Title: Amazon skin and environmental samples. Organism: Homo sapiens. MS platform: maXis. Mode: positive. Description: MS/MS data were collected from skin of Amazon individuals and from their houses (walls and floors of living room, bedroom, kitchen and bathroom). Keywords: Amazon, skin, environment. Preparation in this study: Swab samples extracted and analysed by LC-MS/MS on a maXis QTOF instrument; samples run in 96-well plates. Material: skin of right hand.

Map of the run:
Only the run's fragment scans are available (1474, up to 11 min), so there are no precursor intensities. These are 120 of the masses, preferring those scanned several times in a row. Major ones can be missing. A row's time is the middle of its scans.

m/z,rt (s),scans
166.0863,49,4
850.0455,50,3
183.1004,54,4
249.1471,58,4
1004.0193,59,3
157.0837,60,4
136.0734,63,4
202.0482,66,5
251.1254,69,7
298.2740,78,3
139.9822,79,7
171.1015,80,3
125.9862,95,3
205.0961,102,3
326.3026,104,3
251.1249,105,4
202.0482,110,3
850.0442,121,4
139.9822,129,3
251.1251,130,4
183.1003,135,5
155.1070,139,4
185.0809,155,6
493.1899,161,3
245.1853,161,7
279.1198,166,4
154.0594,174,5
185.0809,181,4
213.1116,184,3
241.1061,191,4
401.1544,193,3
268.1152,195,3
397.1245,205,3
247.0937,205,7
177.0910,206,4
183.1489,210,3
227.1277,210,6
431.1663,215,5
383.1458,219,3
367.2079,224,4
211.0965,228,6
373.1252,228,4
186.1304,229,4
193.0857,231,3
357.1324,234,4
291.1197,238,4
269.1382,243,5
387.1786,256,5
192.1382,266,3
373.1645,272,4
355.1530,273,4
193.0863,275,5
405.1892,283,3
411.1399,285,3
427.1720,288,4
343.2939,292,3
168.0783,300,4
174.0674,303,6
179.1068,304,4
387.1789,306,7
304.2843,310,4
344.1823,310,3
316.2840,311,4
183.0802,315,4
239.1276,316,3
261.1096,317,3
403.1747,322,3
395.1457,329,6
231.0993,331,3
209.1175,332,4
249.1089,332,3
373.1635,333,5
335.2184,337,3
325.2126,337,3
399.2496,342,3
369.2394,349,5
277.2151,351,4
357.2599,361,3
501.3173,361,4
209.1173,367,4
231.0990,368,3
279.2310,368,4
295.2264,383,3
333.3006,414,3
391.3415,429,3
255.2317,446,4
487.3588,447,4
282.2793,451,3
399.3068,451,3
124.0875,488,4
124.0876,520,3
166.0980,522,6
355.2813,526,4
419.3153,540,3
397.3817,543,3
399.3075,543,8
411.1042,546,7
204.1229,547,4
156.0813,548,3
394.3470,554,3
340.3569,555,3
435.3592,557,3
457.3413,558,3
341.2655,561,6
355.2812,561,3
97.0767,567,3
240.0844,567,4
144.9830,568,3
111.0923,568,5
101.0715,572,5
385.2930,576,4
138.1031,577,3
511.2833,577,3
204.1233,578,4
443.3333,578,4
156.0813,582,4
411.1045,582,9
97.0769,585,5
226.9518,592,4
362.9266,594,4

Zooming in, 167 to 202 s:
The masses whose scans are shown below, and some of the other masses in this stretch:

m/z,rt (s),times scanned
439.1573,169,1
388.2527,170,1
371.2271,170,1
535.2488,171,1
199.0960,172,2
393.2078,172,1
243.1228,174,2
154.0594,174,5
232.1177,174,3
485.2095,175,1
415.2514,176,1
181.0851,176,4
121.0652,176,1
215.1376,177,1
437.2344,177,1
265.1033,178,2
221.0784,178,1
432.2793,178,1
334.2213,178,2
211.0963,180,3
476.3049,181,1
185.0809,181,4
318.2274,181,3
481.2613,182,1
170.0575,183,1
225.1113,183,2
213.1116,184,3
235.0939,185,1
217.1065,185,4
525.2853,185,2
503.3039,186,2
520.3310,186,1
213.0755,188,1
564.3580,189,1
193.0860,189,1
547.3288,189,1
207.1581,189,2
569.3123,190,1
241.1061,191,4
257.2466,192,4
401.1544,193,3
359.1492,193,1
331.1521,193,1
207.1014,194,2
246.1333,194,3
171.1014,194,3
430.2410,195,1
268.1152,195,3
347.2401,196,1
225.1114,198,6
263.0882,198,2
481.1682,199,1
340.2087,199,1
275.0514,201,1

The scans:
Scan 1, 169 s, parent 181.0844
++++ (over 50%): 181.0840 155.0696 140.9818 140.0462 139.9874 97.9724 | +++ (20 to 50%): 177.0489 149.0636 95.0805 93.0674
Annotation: Tentative composition C8H14NaO3+. This scan alone may not settle the call. Much of the strong signal is not assigned to this ion.

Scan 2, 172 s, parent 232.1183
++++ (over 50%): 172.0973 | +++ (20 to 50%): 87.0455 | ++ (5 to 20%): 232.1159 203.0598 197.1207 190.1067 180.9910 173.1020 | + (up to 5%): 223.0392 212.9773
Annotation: Ion C10H18NO5+, likely [M+H]+ of C10H17NO5; structure open. Confidence 0.87.
Fragment ions: 172.0973: C8H14NO3+ (loss of C2H4O2) | 190.1067: C8H16NO4+ (loss of C2H2O) | 232.1159: C10H18NO5+ (precursor)

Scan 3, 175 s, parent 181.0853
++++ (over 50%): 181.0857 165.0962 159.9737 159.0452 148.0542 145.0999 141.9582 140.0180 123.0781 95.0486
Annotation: Composition C10H13O3+; not identified further. This scan alone may not settle the call. Much of the strong signal is not assigned to this ion.

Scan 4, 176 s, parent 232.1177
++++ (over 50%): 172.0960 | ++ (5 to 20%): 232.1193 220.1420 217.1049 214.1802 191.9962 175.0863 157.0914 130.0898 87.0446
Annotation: Ion C10H18NO5+, likely [M+H]+ of C10H17NO5; structure open. Confidence 0.78.
Fragment ions: 87.0446: C4H7O2+ (loss of C6H11NO3) | 172.0960: C8H14NO3+ (loss of C2H4O2) | 232.1193: C10H18NO5+ (precursor)

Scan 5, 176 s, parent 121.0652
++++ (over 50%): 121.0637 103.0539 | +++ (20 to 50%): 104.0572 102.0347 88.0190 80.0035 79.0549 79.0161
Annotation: Composition C8H9O+; not identified further. Confidence 0.96.
Fragment ions: 79.0549: C6H7+ (loss of C2H2O) | 103.0539: C8H7+ (loss of H2O) | 121.0637: C8H9O+ (precursor)

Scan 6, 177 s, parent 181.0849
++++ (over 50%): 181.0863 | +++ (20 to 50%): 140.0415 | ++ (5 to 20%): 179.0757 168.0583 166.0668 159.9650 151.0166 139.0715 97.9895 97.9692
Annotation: Composition C10H13O3+; not identified further. This scan alone may not settle the call. Much of the strong signal is not assigned to this ion.

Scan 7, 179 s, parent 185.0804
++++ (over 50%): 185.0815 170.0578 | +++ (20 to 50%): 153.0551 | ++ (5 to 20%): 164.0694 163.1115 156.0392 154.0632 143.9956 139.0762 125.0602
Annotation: Composition C9H13O4+; not identified further. Confidence 0.94.
Ranked candidates for C9H12O4 [M+H]+: ubiquinol-0, COc1c(O)cc(C)c(O)c1OC: 0.10 | 2,3,5-trimethoxyphenol, COc1cc(O)c(OC)c(OC)c1: 0.04 | 2,4,5-trimethoxyphenol, COc1cc(OC)c(OC)cc1O: 0.03 | other: 0.83
Fragment ions: 125.0602: C7H9O2+ (loss of C2H4O2) | 139.0762: C8H11O2+ (loss of CH2O2) | 153.0551: C8H9O3+ (loss of CH4O) | 154.0632: C8H10O3+• | 170.0578: C8H10O4+• | 185.0815: C9H13O4+ (precursor)

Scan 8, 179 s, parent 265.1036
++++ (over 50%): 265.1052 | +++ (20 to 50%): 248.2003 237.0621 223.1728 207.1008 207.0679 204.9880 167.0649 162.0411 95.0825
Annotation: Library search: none. No confident formula.

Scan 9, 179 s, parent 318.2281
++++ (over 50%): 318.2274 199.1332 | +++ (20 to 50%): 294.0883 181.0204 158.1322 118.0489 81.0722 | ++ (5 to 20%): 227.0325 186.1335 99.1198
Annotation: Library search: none. No confident formula. Small ions: 118.0489 C4H8NO3+.

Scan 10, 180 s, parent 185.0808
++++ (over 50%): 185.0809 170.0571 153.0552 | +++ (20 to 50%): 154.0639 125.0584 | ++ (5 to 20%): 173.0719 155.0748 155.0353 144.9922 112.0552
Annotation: Ion C9H13O4+, likely [M+H]+ of C9H12O4; structure open.

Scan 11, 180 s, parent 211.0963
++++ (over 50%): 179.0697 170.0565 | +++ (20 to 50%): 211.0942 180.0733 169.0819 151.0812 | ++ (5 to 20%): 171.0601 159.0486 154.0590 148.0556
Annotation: Composition C11H15O4+; not identified further.

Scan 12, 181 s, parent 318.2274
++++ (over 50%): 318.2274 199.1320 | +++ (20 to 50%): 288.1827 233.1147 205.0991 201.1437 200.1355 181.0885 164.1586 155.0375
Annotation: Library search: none. No confident formula.

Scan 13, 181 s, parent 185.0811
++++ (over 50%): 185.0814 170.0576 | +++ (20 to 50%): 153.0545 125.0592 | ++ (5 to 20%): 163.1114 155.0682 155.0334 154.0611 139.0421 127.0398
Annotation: Ion C9H13O4+, likely [M+H]+ of C9H12O4; structure open. Confidence 0.85.
Ranked candidates for C9H12O4 [M+H]+: ubiquinol-0, COc1c(O)cc(C)c(O)c1OC: 0.10 | 2,3,5-trimethoxyphenol, COc1cc(O)c(OC)c(OC)c1: 0.08 | 2,4,5-trimethoxyphenol, COc1cc(OC)c(OC)cc1O: 0.06 | other: 0.76
Fragment ions: 125.0592: C7H9O2+ (loss of C2H4O2) | 127.0398: C6H7O3+ (loss of C3H6O) | 153.0545: C8H9O3+ (loss of CH4O) | 155.0334: C7H7O4+ (loss of C2H6) | 170.0576: C8H10O4+• | 185.0814: C9H13O4+ (precursor)

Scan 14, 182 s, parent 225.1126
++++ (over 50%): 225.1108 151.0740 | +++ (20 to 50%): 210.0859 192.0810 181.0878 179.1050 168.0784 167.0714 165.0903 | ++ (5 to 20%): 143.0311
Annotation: Composition C12H17O4+; not identified further. This scan alone may not settle the call.

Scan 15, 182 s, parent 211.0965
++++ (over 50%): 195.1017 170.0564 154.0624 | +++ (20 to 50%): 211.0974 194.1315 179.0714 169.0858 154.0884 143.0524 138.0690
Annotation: Tentative composition C11H15O4+.

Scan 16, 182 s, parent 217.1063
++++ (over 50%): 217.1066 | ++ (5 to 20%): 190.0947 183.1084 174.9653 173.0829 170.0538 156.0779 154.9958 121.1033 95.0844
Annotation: Tentative composition C10H17O5+. This scan alone may not settle the call. Much of the strong signal is not assigned to this ion.

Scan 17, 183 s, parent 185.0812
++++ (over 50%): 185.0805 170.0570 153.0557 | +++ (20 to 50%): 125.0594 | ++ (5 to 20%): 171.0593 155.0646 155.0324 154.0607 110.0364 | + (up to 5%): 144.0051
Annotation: Ion C9H13O4+, likely [M+H]+ of C9H12O4; structure open. This scan alone may not settle the call. Confidence 0.79.
Ranked candidates for C9H12O4 [M+H]+: ubiquinol-0, COc1c(O)cc(C)c(O)c1OC: 0.09 | 2,3,5-trimethoxyphenol, COc1cc(O)c(OC)c(OC)c1: 0.07 | 2,4,5-trimethoxyphenol, COc1cc(OC)c(OC)cc1O: 0.05 | other: 0.79
Fragment ions: 125.0594: C7H9O2+ (loss of C2H4O2) | 153.0557: C8H9O3+ (loss of CH4O) | 170.0570: C8H10O4+• | 185.0805: C9H13O4+ (precursor)

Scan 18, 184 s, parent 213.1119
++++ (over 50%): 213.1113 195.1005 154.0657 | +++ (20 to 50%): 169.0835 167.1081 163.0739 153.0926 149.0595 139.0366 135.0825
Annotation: Tentative composition C11H17O4+. Much of the strong signal is not assigned to this ion.

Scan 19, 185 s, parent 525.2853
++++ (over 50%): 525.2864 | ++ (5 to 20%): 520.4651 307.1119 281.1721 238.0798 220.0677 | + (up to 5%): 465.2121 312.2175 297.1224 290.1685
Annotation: Tentative composition C22H46NaO12+. Another ion of the same compound would help confirm this.

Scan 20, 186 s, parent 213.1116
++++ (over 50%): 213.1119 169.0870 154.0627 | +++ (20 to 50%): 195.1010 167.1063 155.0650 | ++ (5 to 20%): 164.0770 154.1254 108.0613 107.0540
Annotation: Tentative composition C11H17O4+.

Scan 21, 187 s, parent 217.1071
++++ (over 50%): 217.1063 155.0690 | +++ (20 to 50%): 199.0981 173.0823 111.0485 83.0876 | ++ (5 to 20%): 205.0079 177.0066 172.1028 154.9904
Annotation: Tentative composition C10H17O5+.

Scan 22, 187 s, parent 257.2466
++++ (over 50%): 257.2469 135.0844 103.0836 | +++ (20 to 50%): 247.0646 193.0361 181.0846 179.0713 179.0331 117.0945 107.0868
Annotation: Tentative composition C16H33O2+. This scan alone may not settle the call. Much of the strong signal is not assigned to this ion.

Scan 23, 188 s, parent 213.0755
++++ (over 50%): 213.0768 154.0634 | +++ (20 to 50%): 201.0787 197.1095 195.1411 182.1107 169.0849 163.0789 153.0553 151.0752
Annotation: Composition C10H13O5+; not identified further. Much of the strong signal is not assigned to this ion.

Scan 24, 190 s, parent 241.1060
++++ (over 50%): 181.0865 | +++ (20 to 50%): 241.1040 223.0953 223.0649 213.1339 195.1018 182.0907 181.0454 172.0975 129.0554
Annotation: Tentative composition C12H17O5+. This scan alone may not settle the call. Much of the strong signal is not assigned to this ion.

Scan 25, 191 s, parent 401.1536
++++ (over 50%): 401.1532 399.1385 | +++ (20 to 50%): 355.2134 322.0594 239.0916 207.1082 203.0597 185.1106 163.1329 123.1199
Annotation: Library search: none. No confident formula. Small ions: 163.1329 C8H19O3+.

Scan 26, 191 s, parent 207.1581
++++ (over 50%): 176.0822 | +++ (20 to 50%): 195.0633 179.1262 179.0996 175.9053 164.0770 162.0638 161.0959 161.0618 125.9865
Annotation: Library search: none. No confident formula. Losses from the precursor: C2H4 to 179.1262.

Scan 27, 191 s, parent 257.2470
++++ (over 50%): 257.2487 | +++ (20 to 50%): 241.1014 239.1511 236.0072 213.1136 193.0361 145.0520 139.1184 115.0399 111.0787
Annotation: Tentative composition C16H33O2+. This scan alone may not settle the call. Much of the strong signal is not assigned to this ion.

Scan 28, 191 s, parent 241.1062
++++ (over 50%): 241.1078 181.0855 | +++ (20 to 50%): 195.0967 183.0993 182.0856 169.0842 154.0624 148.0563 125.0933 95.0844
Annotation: Composition C12H17O5+; not identified further. This scan alone may not settle the call. Much of the strong signal is not assigned to this ion.

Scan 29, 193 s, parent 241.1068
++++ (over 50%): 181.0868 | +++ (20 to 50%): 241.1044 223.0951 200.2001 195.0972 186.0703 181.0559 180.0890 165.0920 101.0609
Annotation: Composition C12H17O5+; not identified further. Much of the strong signal is not assigned to this ion.

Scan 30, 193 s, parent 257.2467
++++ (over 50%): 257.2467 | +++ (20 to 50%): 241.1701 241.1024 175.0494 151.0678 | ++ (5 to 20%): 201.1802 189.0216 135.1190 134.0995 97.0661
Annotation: Tentative composition C16H33O2+. This scan alone may not settle the call. Much of the strong signal is not assigned to this ion.

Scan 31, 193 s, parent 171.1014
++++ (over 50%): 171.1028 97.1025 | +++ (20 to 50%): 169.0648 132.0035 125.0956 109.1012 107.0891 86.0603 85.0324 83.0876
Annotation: Tentative composition C9H15O3+.

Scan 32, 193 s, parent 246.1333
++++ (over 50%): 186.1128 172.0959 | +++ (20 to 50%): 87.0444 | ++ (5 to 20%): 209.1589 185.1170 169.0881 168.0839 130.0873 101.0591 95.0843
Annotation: Tentative composition C11H20NO5+. Confidence 0.77.
Fragment ions: 87.0444: C4H7O2+ (loss of C7H13NO3) | 101.0591: C5H9O2+ (loss of C6H11NO3) | 130.0873: C6H12NO2+ (loss of C5H8O3) | 172.0959: C8H14NO3+ (loss of C3H6O2) | 185.1170: C10H17O3+ (loss of CH3NO2) | 186.1128: C9H16NO3+ (loss of C2H4O2)

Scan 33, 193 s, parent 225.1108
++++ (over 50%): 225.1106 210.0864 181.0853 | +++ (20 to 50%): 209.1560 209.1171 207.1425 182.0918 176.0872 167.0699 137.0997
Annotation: Tentative composition C12H17O4+. This spectrum alone may not be enough to confirm it. Much of the strong signal is not assigned to this ion.

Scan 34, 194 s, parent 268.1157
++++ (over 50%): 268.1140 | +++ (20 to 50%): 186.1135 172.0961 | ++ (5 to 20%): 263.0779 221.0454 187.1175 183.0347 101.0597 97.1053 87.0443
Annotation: Tentative composition C11H19NNaO5+. Confidence 0.58.
Ranked candidates for C11H19NO5 [M+Na]+: CC(=O)OCCCN(CCOC(C)=O)C(C)=O (in silico): 0.11 | other: 0.89
Fragment ions: 87.0443: C4H7O2+ (loss of C7H12NNaO3) | 101.0597: C5H9O2+ (loss of C6H10NNaO3) | 172.0961: C8H14NO3+ (loss of C3H5NaO2) | 186.1135: C9H16NO3+ (loss of C2H3NaO2) | 268.1140: C11H19NNaO5+ (precursor)

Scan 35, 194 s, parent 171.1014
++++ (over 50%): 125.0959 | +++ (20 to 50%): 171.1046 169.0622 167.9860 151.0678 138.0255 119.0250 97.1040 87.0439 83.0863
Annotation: Ion C9H15O3+, likely [M+H]+ of C9H14O3; structure open. Much of the strong signal is not assigned to this ion.

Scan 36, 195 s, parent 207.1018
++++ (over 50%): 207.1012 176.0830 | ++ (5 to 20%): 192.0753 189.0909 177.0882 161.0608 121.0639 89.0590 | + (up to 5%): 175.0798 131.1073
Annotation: Composition C12H15O3+; not identified further. Confidence 0.97.
Ranked candidates: 3,4,5-Trimethoxycinnamyl alcohol, COc1cc(C=CCO)cc(OC)c1OC as [M+H-H2O]+: 0.18 | 6,8-dimethoxy-4-methyl-4H-chromene, COc1cc(OC)c2c(c1)C(C)C=CO2 as [M+H]+: 0.05 | 5,7-dimethoxy-2-methyl-2H-chromene, COc1cc(OC)c2c(c1)OC(C)C=C2 as [M+H]+: 0.04 | other: 0.73
Fragment ions: 121.0639: C8H9O+ (loss of C4H6O2) | 176.0830: C11H12O2+• | 189.0909: C12H13O2+ (loss of H2O) | 207.1012: C12H15O3+ (precursor)

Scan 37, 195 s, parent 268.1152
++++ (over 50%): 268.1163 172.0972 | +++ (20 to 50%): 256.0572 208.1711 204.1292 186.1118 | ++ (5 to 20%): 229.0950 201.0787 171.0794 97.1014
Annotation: Tentative composition C11H19NNaO5+. Another ion of the same compound would help confirm this.

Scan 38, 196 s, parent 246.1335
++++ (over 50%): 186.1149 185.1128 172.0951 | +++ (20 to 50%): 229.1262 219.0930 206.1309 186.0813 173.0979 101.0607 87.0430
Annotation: Tentative composition C11H20NO5+. Much of the strong signal is not assigned to this ion.

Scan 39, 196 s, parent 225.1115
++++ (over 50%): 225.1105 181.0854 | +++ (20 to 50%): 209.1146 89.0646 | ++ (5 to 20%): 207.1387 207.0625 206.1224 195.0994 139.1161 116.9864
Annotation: Tentative composition C12H17O4+. This scan alone may not settle the call. Much of the strong signal is not assigned to this ion.

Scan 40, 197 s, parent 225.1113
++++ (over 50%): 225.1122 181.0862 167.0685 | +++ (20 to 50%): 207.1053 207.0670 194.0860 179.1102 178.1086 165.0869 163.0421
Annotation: Tentative composition C12H17O4+. This scan alone may not settle the call. Much of the strong signal is not assigned to this ion.

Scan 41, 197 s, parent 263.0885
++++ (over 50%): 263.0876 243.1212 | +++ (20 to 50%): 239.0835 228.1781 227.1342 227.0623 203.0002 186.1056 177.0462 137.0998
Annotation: Tentative composition C12H16NaO5+. Another ion of the same compound would help confirm this. Much of the strong signal is not assigned to this ion.

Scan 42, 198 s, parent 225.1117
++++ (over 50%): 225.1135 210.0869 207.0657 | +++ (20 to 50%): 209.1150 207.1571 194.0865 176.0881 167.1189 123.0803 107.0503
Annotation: Tentative composition C12H17O4+. Much of the strong signal is not assigned to this ion.

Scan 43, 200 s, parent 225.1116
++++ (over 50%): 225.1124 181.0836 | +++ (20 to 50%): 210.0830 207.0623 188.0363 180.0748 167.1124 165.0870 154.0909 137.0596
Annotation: Tentative composition C12H17O4+. This scan alone may not settle the call. Much of the strong signal is not assigned to this ion.

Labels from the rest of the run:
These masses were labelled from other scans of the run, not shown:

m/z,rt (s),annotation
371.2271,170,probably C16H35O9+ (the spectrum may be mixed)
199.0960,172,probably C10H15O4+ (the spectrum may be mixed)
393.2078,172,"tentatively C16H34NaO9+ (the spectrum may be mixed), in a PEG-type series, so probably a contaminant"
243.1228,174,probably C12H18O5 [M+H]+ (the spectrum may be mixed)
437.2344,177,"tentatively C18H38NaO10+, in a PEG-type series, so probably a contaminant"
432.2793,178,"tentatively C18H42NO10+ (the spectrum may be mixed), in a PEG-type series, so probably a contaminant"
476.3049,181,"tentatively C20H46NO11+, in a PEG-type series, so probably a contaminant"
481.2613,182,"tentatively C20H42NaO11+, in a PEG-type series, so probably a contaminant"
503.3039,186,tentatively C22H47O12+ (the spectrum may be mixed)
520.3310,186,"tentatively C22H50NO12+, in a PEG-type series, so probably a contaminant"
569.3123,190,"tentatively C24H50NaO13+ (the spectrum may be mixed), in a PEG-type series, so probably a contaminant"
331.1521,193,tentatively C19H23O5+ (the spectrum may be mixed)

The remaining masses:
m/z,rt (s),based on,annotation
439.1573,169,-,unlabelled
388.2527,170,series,"probably a PEG-type polymer or detergent, in a series with steps of C2H4O"
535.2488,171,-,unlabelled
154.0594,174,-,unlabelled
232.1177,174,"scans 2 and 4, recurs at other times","probably C10H17NO5 [M+H]+ (perhaps background, or a peak's tail)"
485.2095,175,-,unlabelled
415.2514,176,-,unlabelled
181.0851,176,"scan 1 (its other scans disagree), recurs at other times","tentatively C8H14NaO3+ (the spectrum may be mixed) (perhaps background, or a peak's tail)"
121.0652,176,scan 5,C8H9O+
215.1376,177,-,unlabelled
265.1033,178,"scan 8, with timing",probably [M+Na]+ of the molecule that gives 243.1228 (C12H18O5)
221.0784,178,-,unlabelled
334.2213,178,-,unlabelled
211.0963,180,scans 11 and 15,probably C11H15O4+
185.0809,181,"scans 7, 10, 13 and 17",probably C9H12O4 [M+H]+
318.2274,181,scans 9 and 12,unlabelled
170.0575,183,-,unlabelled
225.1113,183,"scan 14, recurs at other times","probably C12H17O4+ (perhaps background, or a peak's tail)"
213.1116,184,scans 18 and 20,tentatively C11H17O4+ (the spectrum may be mixed)
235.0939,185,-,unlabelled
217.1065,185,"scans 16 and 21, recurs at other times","tentatively C10H17O5+ (the spectrum may be mixed) (perhaps background, or a peak's tail)"
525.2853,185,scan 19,"tentatively C22H46NaO12+, in a PEG-type series, so probably a contaminant"
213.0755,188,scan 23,probably C10H13O5+ (the spectrum may be mixed)
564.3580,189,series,"probably a PEG-type polymer or detergent, in a series with steps of C2H4O"
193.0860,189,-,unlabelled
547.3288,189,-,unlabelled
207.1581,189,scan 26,unlabelled
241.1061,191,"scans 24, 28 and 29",tentatively C12H17O5+ (the spectrum may be mixed)
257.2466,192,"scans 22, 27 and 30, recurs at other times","tentatively C16H33O2+ (the spectrum may be mixed) (perhaps background, or a peak's tail)"
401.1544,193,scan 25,unlabelled
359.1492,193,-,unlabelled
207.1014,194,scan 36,C12H15O3+
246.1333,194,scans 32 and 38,tentatively C11H20NO5+
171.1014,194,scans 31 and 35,probably C9H14O3 [M+H]+ (the spectrum may be mixed)
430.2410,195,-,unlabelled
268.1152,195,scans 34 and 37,tentatively C11H19NNaO5+
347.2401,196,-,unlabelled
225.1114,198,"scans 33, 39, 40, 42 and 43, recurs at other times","tentatively C12H17O4+ (the spectrum may be mixed) (perhaps background, or a peak's tail)"
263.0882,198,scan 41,tentatively C12H16NaO5+ (the spectrum may be mixed)
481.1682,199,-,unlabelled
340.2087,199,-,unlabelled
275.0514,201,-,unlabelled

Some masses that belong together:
- At 174 s, 2 masses probably come from one molecule, C12H18O5: 243.1228 [M+H]+ and 265.1033 [M+Na]+.